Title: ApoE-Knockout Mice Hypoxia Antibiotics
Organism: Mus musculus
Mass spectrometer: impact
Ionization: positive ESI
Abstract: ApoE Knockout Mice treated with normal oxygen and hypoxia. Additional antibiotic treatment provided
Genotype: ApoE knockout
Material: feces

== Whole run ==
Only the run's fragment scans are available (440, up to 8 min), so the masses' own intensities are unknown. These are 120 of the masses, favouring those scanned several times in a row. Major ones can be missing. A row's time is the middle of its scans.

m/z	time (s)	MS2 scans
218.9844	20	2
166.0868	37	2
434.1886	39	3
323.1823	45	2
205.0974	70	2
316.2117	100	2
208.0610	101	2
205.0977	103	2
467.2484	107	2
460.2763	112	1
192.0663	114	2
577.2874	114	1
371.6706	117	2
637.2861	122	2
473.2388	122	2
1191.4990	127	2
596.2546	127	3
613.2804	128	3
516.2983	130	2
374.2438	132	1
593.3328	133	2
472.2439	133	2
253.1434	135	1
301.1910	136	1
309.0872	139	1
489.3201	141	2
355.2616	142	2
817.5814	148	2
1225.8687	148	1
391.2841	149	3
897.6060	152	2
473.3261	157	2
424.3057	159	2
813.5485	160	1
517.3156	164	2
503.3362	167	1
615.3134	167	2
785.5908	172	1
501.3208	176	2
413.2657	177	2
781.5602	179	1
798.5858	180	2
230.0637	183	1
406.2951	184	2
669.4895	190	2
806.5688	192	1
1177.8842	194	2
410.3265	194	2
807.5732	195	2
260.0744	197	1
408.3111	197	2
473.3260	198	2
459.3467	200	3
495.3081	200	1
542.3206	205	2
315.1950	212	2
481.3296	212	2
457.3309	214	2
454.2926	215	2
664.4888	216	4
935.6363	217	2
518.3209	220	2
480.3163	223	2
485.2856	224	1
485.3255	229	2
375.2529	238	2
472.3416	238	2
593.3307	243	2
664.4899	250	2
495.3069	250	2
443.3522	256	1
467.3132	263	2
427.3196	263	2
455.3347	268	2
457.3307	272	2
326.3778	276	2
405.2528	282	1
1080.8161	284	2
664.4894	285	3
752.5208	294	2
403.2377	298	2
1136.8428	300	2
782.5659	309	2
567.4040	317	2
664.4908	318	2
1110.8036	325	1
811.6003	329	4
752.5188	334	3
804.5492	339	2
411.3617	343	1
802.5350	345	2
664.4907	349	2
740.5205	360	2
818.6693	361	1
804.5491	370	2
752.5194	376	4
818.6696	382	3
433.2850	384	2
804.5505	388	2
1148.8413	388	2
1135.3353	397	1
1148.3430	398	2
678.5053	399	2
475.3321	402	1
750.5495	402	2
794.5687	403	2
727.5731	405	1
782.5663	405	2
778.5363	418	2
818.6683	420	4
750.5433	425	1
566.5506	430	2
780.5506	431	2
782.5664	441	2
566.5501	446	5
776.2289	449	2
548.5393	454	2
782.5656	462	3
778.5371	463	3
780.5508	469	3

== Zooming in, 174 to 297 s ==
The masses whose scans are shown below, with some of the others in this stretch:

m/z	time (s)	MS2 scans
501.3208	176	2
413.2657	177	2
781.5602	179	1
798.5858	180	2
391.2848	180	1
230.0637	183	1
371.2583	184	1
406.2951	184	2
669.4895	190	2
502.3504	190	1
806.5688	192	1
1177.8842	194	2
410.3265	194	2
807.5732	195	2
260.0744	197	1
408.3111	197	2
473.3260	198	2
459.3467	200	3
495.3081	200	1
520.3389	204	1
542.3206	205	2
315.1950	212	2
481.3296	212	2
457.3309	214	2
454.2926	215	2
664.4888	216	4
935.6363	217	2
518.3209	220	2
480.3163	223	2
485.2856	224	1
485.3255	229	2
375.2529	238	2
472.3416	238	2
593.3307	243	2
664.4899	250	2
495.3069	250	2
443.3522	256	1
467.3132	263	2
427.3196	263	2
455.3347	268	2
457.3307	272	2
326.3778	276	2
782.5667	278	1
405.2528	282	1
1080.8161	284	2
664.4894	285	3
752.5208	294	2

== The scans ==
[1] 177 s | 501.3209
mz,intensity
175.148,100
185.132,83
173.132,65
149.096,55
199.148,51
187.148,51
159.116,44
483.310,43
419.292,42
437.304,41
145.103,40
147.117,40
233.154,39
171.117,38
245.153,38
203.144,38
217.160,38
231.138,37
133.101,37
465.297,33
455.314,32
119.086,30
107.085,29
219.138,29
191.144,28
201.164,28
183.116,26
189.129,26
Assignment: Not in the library, but it fragments like ilexgeninA (CC1CCC2(C(=O)O)CCC3(C)C(=CCC4C5(C)CCC(O)C(C)(C(=O)O)C5CCC43C)C2C1(C)O) offset by -2.0157 = -H2. Formula C30H44O6, [M+H]+. The scaffold is a hypothesis.
Peak formulas, by exact mass: m/z 107.085 C8H11+; m/z 119.086 C9H11+; m/z 133.101 C10H13+; m/z 145.103 C11H13+; m/z 147.117 C11H15+; m/z 159.116 C12H15+; m/z 171.117 C13H15+; m/z 173.132 C13H17+; m/z 175.148 C13H19+; m/z 183.116 C14H15+; m/z 185.132 C14H17+; m/z 187.148 C14H19+; m/z 191.144 C13H19O+; m/z 199.148 C15H19+; m/z 201.164 C15H21+; m/z 217.160 C15H21O+; m/z 219.138 C14H19O2+; m/z 245.153 C16H21O2+; m/z 419.292 C29H39O2+; m/z 437.304 C29H41O3+; m/z 465.297 C30H41O4+; m/z 483.310 C30H43O5+

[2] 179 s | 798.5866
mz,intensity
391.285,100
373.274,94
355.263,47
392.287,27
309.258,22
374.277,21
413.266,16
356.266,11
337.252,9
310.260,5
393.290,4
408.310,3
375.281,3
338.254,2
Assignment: Composition C48H80NO8+; not identified further. Another ion of the same compound would help confirm this. Confidence 0.98.
Peak formulas, by exact mass: m/z 309.258 C23H33+; m/z 337.252 C24H33O+; m/z 355.263 C24H35O2+; m/z 373.274 C24H37O3+; m/z 391.285 C24H39O4+; m/z 413.266 C26H37O4+

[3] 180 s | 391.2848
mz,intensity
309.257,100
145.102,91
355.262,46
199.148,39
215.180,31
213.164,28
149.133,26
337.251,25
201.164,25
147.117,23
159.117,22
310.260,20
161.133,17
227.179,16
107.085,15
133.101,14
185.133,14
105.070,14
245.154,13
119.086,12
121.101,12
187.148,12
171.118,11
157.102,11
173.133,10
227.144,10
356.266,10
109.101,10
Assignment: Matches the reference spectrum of 12-Ketolithocholic acid. Formula C24H38O4, ion [M+H]+, structure CC(CCC(=O)O)C1CCC2C3CCC4CC(O)CCC4(C)C3CC(=O)C12C.
Peak formulas, by exact mass: m/z 105.070 C8H9+; m/z 107.085 C8H11+; m/z 109.101 C8H13+; m/z 119.086 C9H11+; m/z 121.101 C9H13+; m/z 133.101 C10H13+; m/z 145.102 C11H13+; m/z 147.117 C11H15+; m/z 149.133 C11H17+; m/z 157.102 C12H13+; m/z 159.117 C12H15+; m/z 161.133 C12H17+; m/z 171.118 C13H15+; m/z 173.133 C13H17+; m/z 185.133 C14H17+; m/z 187.148 C14H19+; m/z 199.148 C15H19+; m/z 201.164 C15H21+; m/z 213.164 C16H21+; m/z 215.180 C16H23+; m/z 227.179 C17H23+; m/z 245.154 C16H21O2+; m/z 309.257 C23H33+; m/z 337.251 C24H33O+; m/z 355.262 C24H35O2+

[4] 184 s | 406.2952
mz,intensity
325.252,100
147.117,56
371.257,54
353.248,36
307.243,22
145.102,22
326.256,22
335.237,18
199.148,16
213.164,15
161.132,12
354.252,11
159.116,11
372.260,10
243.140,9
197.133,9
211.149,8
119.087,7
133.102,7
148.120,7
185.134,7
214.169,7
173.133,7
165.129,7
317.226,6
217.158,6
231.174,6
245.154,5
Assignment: C24H40NO4+; most likely C24H36O4 as [M+NH4]+. No structure assigned. Confidence 0.96. Class: Steroids and steroid derivatives.
Structure candidates for C24H36O4 [M+NH4]+, most likely first: 3,12-Diketocholanic acid, CC(CCC(=O)O)C1CCC2C3CCC4CC(=O)CCC4(C)C3CC(=O)C12C (45%); 3,7-Diketocholanic acid, CC(CCC(=O)O)C1CCC2C3C(=O)CC4CC(=O)CCC4(C)C3CCC12C (7%); none of these (48%)
Peak formulas, by exact mass: m/z 119.087 C9H11+; m/z 133.102 C10H13+; m/z 145.102 C11H13+; m/z 147.117 C11H15+; m/z 159.116 C12H15+; m/z 161.132 C12H17+; m/z 165.129 C11H17O+; m/z 173.133 C13H17+; m/z 185.134 C14H17+; m/z 197.133 C15H17+; m/z 199.148 C15H19+; m/z 211.149 C16H19+; m/z 213.164 C16H21+; m/z 217.158 C15H21O+; m/z 231.174 C16H23O+; m/z 245.154 C16H21O2+; m/z 307.243 C23H31+; m/z 317.226 C24H29+; m/z 325.252 C23H33O+; m/z 335.237 C24H31O+; m/z 353.248 C24H33O2+; m/z 371.257 C24H35O3+

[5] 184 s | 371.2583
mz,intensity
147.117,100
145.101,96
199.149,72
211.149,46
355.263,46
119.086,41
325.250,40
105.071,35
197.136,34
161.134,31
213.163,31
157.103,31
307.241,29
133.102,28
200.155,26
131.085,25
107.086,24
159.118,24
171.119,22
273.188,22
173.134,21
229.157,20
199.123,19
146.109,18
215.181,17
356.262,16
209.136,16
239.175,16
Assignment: Appears at about the same time as scan 4, and together they fit one molecule, C24H36O4, as [M+NH4]+ there and [M+H-H2O]+ here. So this ion is probably C24H35O3+.
Peak formulas, by exact mass: m/z 105.071 C8H9+; m/z 107.086 C8H11+; m/z 119.086 C9H11+; m/z 131.085 C10H11+; m/z 133.102 C10H13+; m/z 145.101 C11H13+; m/z 147.117 C11H15+; m/z 159.118 C12H15+; m/z 199.149 C15H19+; m/z 211.149 C16H19+; m/z 213.163 C16H21+; m/z 215.181 C16H23+; m/z 229.157 C16H21O+; m/z 273.188 C18H25O2+; m/z 307.241 C23H31+; m/z 325.250 C23H33O+

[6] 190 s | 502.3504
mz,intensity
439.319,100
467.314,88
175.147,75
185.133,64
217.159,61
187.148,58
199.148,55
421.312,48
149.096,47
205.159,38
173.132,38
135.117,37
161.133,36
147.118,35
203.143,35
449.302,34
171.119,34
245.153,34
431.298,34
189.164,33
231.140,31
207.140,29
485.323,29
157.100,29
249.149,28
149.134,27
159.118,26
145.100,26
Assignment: C30H48NO5+; most likely C30H44O5 as [M+NH4]+. No structure assigned. Confidence 0.97.
Peak formulas, by exact mass: m/z 135.117 C10H15+; m/z 145.100 C11H13+; m/z 147.118 C11H15+; m/z 149.096 C10H13O+; m/z 157.100 C12H13+; m/z 159.118 C12H15+; m/z 161.133 C12H17+; m/z 173.132 C13H17+; m/z 175.147 C13H19+; m/z 185.133 C14H17+; m/z 187.148 C14H19+; m/z 189.164 C14H21+; m/z 199.148 C15H19+; m/z 203.143 C14H19O+; m/z 205.159 C14H21O+; m/z 207.140 C13H19O2+; m/z 217.159 C15H21O+; m/z 231.140 C15H19O2+; m/z 245.153 C16H21O2+; m/z 249.149 C15H21O3+; m/z 421.312 C29H41O2+; m/z 431.298 C30H39O2+; m/z 439.319 C29H43O3+; m/z 449.302 C30H41O3+; m/z 467.314 C30H43O4+; m/z 485.323 C30H45O5+

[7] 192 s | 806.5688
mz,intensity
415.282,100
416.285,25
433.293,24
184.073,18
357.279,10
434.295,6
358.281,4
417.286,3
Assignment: C46H81NO8P+; most likely C46H80NO8P as [M+H]+. No structure assigned. Confidence 0.70.
Peak formulas, by exact mass: m/z 184.073 C5H15NO4P+; m/z 357.279 C24H37O2+

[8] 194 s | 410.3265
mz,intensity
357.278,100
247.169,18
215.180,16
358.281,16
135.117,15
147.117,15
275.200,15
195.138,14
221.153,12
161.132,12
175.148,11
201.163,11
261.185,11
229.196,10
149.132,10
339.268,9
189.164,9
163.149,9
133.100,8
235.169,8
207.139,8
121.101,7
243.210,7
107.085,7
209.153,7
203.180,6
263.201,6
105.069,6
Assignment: Formula C24H40O4, ion [M+NH4]+. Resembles Deoxycholic acid (C1(O)CC2C(CCC3CC(O)CCC32C)C2CCC(C(C)CCC(=O)O)C12C) but not peak for peak; possibly an isomer. Could also be ChenoDeoxyCholic acid (CC(CCC(=O)O)C1CCC2C3C(O)CC4CC(O)CCC4(C)C3CCC12C). Compound class: Lipids and lipid-like molecules / Steroids and steroid derivatives.
Peak formulas, by exact mass: m/z 105.069 C8H9+; m/z 107.085 C8H11+; m/z 121.101 C9H13+; m/z 133.100 C10H13+; m/z 135.117 C10H15+; m/z 147.117 C11H15+; m/z 149.132 C11H17+; m/z 161.132 C12H17+; m/z 163.149 C12H19+; m/z 175.148 C13H19+; m/z 189.164 C14H21+; m/z 195.138 C12H19O2+; m/z 201.163 C15H21+; m/z 215.180 C16H23+; m/z 221.153 C14H21O2+; m/z 339.268 C24H35O+; m/z 357.278 C24H37O2+

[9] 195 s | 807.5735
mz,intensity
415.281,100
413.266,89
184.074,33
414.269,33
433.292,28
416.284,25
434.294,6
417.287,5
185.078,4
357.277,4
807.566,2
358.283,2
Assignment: Comes out with scan 8, and together they fit one molecule, C24H40O4, as [M+NH4]+ there and [2M+Na]+ here. The ion is then C48H80NaO8+.

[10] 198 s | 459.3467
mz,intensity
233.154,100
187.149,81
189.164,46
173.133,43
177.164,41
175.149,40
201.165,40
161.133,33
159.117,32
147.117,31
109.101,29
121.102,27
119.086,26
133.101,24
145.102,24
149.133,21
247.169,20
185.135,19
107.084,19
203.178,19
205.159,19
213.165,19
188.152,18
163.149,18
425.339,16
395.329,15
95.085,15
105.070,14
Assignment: C29H47O4+; most likely C29H46O4 as [M+H]+. No structure assigned. Confidence 0.97. Class: Prenol lipids.
Peak formulas, by exact mass: m/z 95.085 C7H11+; m/z 105.070 C8H9+; m/z 109.101 C8H13+; m/z 119.086 C9H11+; m/z 121.102 C9H13+; m/z 133.101 C10H13+; m/z 145.102 C11H13+; m/z 147.117 C11H15+; m/z 149.133 C11H17+; m/z 159.117 C12H15+; m/z 161.133 C12H17+; m/z 163.149 C12H19+; m/z 173.133 C13H17+; m/z 175.149 C13H19+; m/z 177.164 C13H21+; m/z 187.149 C14H19+; m/z 189.164 C14H21+; m/z 201.165 C15H21+; m/z 203.178 C15H23+; m/z 205.159 C14H21O+; m/z 213.165 C16H21+; m/z 233.154 C15H21O2+; m/z 247.169 C16H23O2+; m/z 395.329 C28H43O+

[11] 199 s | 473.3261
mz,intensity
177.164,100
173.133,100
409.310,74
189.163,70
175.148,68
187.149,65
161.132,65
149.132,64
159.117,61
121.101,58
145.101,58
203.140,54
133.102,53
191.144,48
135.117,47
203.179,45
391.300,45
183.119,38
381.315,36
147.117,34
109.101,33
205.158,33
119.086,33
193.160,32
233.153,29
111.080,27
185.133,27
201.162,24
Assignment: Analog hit: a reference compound | C=C(C)C1CCC2(C(=O)O)CCC3(C)C(CCC4C5(C)CCC(=O)C(C)(C)C5C(O)CC43C)C12 | [M+H]+ | delta +1.9793 | +O -CH2. Formula C29H44O5, [M+H]+. The link is tentative.
Peak formulas, by exact mass: m/z 109.101 C8H13+; m/z 111.080 C7H11O+; m/z 119.086 C9H11+; m/z 121.101 C9H13+; m/z 133.102 C10H13+; m/z 135.117 C10H15+; m/z 145.101 C11H13+; m/z 147.117 C11H15+; m/z 149.132 C11H17+; m/z 159.117 C12H15+; m/z 161.132 C12H17+; m/z 173.133 C13H17+; m/z 175.148 C13H19+; m/z 177.164 C13H21+; m/z 185.133 C14H17+; m/z 187.149 C14H19+; m/z 189.163 C14H21+; m/z 191.144 C13H19O+; m/z 193.160 C13H21O+; m/z 203.179 C15H23+; m/z 205.158 C14H21O+; m/z 233.153 C15H21O2+; m/z 391.300 C28H39O+; m/z 409.310 C28H41O2+

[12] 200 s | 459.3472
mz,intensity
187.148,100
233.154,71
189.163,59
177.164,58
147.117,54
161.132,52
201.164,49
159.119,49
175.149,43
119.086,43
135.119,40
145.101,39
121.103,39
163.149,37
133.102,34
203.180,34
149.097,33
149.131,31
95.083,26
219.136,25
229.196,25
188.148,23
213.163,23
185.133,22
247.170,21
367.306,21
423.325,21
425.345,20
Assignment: Level 3: related to the [M+H-2H2O]+ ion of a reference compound, CC(CCC(O)C(C)C(=O)O)C1CCC2C3C(O)CC4CC(O)CCC4(C)C3CCC12C, with +C2H4O (+44.0262 Da). That gives C29H47O4+. The scaffold is a hypothesis.
Peak formulas, by exact mass: m/z 119.086 C9H11+; m/z 121.103 C9H13+; m/z 133.102 C10H13+; m/z 145.101 C11H13+; m/z 147.117 C11H15+; m/z 149.097 C10H13O+; m/z 161.132 C12H17+; m/z 163.149 C12H19+; m/z 175.149 C13H19+; m/z 177.164 C13H21+; m/z 185.133 C14H17+; m/z 187.148 C14H19+; m/z 189.163 C14H21+; m/z 201.164 C15H21+; m/z 203.180 C15H23+; m/z 213.163 C16H21+; m/z 229.196 C17H25+; m/z 233.154 C15H21O2+

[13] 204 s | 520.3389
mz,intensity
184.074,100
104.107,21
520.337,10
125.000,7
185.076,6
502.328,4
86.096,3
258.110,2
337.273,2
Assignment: LPC 18:2, C26H50NO7P, [M+H]+; lysophosphatidylcholine by its class-specific fragments.
Peak formulas, by exact mass: m/z 104.107 C5H14NO+; m/z 125.000 C2H6O4P+; m/z 184.074 C5H15NO4P+; m/z 520.337 C26H51NO7P+ precursor

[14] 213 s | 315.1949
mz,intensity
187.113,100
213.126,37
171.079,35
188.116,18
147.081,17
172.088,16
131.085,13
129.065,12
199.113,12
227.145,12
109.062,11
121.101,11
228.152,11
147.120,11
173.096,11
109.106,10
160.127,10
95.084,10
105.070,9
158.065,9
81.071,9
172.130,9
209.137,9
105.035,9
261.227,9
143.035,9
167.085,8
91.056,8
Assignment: Level 3: C20H26O3 | [M+H]+ | 1,4a-dimethyl-9-oxo-7-propan-2-yl-3,4,10,10a-tetrahydro-2H-phenanthrene-1-carboxylic acid or isomer | CC(C)c1ccc2c(c1)C(=O)CC1C(C)(C(=O)O)CCCC21C.
Peak formulas, by exact mass: m/z 81.071 C6H9+; m/z 131.085 C10H11+; m/z 147.081 C10H11O+; m/z 171.079 C12H11O+; m/z 173.096 C12H13O+; m/z 187.113 C13H15O+; m/z 199.113 C14H15O+; m/z 213.126 C15H17O+; m/z 227.145 C16H19O+

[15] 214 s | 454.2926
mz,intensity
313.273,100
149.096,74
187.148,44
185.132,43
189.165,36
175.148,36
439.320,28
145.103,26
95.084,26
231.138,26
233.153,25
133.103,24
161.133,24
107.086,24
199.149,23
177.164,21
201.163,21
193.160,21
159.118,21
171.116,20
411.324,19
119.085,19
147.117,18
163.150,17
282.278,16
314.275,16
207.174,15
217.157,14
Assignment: LPE 16:0, C21H44NO7P, [M+H]+; lysophosphatidylethanolamine by its class-specific fragments. Branching and the place of the chain on the backbone are not determined.
Peak formulas, by exact mass: m/z 95.084 C7H11+; m/z 107.086 C8H11+; m/z 119.085 C9H11+; m/z 133.103 C10H13+; m/z 145.103 C11H13+; m/z 147.117 C11H15+; m/z 149.096 C10H13O+; m/z 159.118 C12H15+; m/z 161.133 C12H17+; m/z 171.116 C13H15+; m/z 175.148 C13H19+; m/z 177.164 C13H21+; m/z 185.132 C14H17+; m/z 187.148 C14H19+; m/z 189.165 C14H21+; m/z 193.160 C13H21O+; m/z 199.149 C15H19+; m/z 201.163 C15H21+; m/z 207.174 C14H23O+; m/z 231.138 C15H19O2+; m/z 233.153 C15H21O2+; m/z 282.278 C18H36NO+; m/z 313.273 C19H37O3+

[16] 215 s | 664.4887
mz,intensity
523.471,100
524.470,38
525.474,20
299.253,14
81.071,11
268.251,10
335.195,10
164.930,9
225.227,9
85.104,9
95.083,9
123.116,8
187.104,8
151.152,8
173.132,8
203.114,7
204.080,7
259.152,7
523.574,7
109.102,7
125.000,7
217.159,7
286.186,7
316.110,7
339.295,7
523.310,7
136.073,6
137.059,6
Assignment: Lipid: PE 30:0 (C35H70NO8P, [M+H]+).
Peak formulas, by exact mass: m/z 81.071 C6H9+; m/z 109.102 C8H13+; m/z 123.116 C9H15+; m/z 137.059 C8H9O2+; m/z 173.132 C13H17+; m/z 217.159 C15H21O+; m/z 523.471 C33H63O4+; m/z 524.470 C32H62NO4+

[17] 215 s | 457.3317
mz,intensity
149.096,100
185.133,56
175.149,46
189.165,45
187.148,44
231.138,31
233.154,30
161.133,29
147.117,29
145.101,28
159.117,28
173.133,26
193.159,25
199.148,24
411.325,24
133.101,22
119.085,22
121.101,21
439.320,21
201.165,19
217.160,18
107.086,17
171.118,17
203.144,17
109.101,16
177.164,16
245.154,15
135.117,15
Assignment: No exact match. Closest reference: Betulonic acid, C=C(C)C1CCC2(C(=O)O)CCC3(C)C(CCC4C5(C)CCC(=O)C(C)(C)C5CCC43C)C12 ([M+H]+ 455.3520), shifted by +1.9793 (+O -CH2). Likely C29H44O4, observed as [M+H]+. Treat the relationship as a lead only.
Peak formulas, by exact mass: m/z 107.086 C8H11+; m/z 109.101 C8H13+; m/z 119.085 C9H11+; m/z 121.101 C9H13+; m/z 133.101 C10H13+; m/z 135.117 C10H15+; m/z 145.101 C11H13+; m/z 147.117 C11H15+; m/z 149.096 C10H13O+; m/z 159.117 C12H15+; m/z 161.133 C12H17+; m/z 171.118 C13H15+; m/z 173.133 C13H17+; m/z 175.149 C13H19+; m/z 177.164 C13H21+; m/z 185.133 C14H17+; m/z 187.148 C14H19+; m/z 189.165 C14H21+; m/z 193.159 C13H21O+; m/z 201.165 C15H21+; m/z 203.144 C14H19O+; m/z 217.160 C15H21O+; m/z 233.154 C15H21O2+; m/z 411.325 C28H43O2+; m/z 439.320 C29H43O3+

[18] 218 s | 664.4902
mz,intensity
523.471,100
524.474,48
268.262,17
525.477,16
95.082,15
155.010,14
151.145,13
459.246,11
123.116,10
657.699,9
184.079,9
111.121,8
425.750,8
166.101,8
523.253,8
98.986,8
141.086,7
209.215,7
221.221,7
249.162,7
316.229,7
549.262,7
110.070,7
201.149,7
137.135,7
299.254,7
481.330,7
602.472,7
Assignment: Composition C35H71NO8P+; not identified further. Confidence 0.96.
Peak formulas, by exact mass: m/z 98.986 H4O4P+; m/z 123.116 C9H15+; m/z 155.010 C3H8O5P+; m/z 201.149 C11H21O3+; m/z 249.162 C12H26O3P+; m/z 268.262 C17H34NO+; m/z 316.229 C20H30NO2+; m/z 481.330 C24H50O7P+; m/z 523.471 C33H63O4+

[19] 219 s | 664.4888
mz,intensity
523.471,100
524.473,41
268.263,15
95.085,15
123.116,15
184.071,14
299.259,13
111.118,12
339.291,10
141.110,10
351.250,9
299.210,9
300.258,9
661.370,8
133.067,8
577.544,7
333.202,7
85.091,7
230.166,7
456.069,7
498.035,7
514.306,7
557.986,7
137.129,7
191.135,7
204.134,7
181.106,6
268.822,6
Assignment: Composition C35H71NO8P+; not identified further. Confidence 0.95. Class: Glycerophospholipids.
Peak formulas, by exact mass: m/z 95.085 C7H11+; m/z 111.118 C8H15+; m/z 123.116 C9H15+; m/z 268.263 C17H34NO+; m/z 299.259 C18H35O3+; m/z 339.291 C21H39O3+; m/z 523.471 C33H63O4+

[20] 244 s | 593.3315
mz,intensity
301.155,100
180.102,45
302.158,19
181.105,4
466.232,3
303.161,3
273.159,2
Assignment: C33H45N4O6+; most likely C33H44N4O6 as [M+H]+. No structure assigned. Confidence 0.99. Class: Tetrapyrroles and derivatives.
Structure candidates for C33H44N4O6 [M+H]+, most likely first: Urobilinogen, CCC1=C(C)C(Cc2[nH]c(Cc3[nH]c(CC4NC(=O)C(C)=C4CC)c(C)c3CCC(=O)O)c(CCC(=O)O)c2C)NC1=O (45%); none of these (55%)
Peak formulas, by exact mass: m/z 180.102 C10H14NO2+; m/z 301.155 C17H21N2O3+

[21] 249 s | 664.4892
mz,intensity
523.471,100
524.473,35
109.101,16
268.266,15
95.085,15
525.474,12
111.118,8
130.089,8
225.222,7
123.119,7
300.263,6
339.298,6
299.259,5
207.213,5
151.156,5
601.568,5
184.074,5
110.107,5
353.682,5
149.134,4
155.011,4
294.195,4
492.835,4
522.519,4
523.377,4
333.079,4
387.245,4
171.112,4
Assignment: Lipid: PE 30:0 (C35H70NO8P, [M+H]+). Sum composition; the individual chains are not resolved.
Peak formulas, by exact mass: m/z 95.085 C7H11+; m/z 109.101 C8H13+; m/z 111.118 C8H15+; m/z 149.134 C11H17+; m/z 155.011 C3H8O5P+; m/z 225.222 C15H29O+; m/z 268.266 C17H34NO+; m/z 299.259 C18H35O3+; m/z 523.377 C27H56O7P+; m/z 523.471 C33H63O4+

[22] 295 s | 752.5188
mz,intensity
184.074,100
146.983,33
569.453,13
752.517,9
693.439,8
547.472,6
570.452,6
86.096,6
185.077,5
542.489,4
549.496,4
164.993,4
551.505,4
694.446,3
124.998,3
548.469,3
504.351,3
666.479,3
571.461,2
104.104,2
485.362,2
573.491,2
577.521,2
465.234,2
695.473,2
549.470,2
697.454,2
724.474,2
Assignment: Tentative composition C42H75NO8P+. Confidence 0.50.
Peak formulas, by exact mass: m/z 86.096 C5H12N+; m/z 184.074 C5H15NO4P+; m/z 547.472 C35H63O4+; m/z 752.517 C42H75NO8P+ precursor

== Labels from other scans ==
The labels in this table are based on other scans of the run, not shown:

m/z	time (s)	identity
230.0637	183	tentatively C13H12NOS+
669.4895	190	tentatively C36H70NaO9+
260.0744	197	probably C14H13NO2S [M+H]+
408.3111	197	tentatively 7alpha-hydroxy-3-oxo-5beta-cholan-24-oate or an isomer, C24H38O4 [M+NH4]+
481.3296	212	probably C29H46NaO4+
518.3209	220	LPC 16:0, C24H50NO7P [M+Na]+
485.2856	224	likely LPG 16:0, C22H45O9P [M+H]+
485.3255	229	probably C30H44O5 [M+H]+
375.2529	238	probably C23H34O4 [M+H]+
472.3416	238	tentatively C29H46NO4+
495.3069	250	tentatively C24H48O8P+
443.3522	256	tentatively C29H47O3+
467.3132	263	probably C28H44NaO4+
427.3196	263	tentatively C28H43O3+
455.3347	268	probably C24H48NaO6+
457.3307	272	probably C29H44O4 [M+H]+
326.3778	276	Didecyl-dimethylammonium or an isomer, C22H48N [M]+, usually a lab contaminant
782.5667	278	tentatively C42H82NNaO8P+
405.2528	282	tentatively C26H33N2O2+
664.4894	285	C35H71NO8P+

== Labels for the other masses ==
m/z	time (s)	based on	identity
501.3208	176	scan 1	probably C30H44O6 [M+H]+
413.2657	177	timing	probably [M+Na]+ of the molecule that gives 391.2848 (putatively 12-Ketolithocholic acid)
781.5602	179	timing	probably [2M+H]+ of the molecule that gives 391.2848 (putatively 12-Ketolithocholic acid)
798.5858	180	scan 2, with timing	probably [2M+NH4]+ of the molecule that gives 391.2848 (putatively 12-Ketolithocholic acid)
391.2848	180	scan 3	putatively 12-Ketolithocholic acid, C24H38O4 [M+H]+
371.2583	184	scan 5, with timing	probably [M+H-H2O]+ of the molecule that gives 406.2951 (C24H36O4)
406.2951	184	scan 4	probably C24H36O4 [M+NH4]+
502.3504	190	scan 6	probably C30H44O5 [M+NH4]+
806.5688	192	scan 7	probably C46H80NO8P [M+H]+
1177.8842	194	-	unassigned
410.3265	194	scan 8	tentatively Deoxycholic acid or an isomer, C24H40O4 [M+NH4]+
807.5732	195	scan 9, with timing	probably [2M+Na]+ of the molecule that gives 410.3265 (tentatively Deoxycholic acid or an isomer)
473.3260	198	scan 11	probably C29H44O5 [M+H]+
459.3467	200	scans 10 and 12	probably C29H46O4 [M+H]+
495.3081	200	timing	probably [M+Na]+ of the molecule that gives 473.3260 (C29H44O5)
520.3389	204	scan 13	LPC 18:2, C26H50NO7P [M+H]+
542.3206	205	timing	probably [M+Na]+ of the molecule that gives 520.3389 (LPC 18:2)
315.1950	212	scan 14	tentatively 1,4a-dimethyl-9-oxo-7-propan-2-yl-3,4,10,10a-tetrahydro-2H-phenanthrene-1-carboxylic acid or an isomer, C20H26O3 [M+H]+
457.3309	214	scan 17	probably C29H44O4 [M+H]+
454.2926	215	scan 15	LPE 16:0, C21H44NO7P [M+H]+
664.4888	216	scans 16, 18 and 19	PE 30:0, C35H70NO8P [M+H]+
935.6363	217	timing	probably [2M+Na]+ of the molecule that gives 457.3309 (C29H44O4)
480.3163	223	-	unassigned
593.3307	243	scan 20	probably C33H44N4O6 [M+H]+
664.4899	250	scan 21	PE 30:0, C35H70NO8P [M+H]+
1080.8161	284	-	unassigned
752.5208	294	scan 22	tentatively C42H75NO8P+

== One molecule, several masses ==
- At 180 s, 4 masses probably come from one molecule, putatively 12-Ketolithocholic acid (C24H38O4): 391.2848 [M+H]+, 413.2657 [M+Na]+, 781.5602 [2M+H]+ and 798.5858 [2M+NH4]+.
- At 184 s, 2 masses probably come from one molecule, C24H36O4: 406.2951 [M+NH4]+ and 371.2583 [M+H-H2O]+.
- At 194 s, 2 masses probably come from one molecule, tentatively Deoxycholic acid or an isomer (C24H40O4): 410.3265 [M+NH4]+ and 807.5732 [2M+Na]+.
- At 198 s, 2 masses probably come from one molecule, C29H44O5: 473.3260 [M+H]+ and 495.3081 [M+Na]+.
- At 204 s, 2 masses probably come from one molecule, LPC 18:2 (C26H50NO7P): 520.3389 [M+H]+ and 542.3206 [M+Na]+.
- At 214 s, 2 masses probably come from one molecule, C29H44O4: 457.3309 [M+H]+ and 935.6363 [2M+Na]+.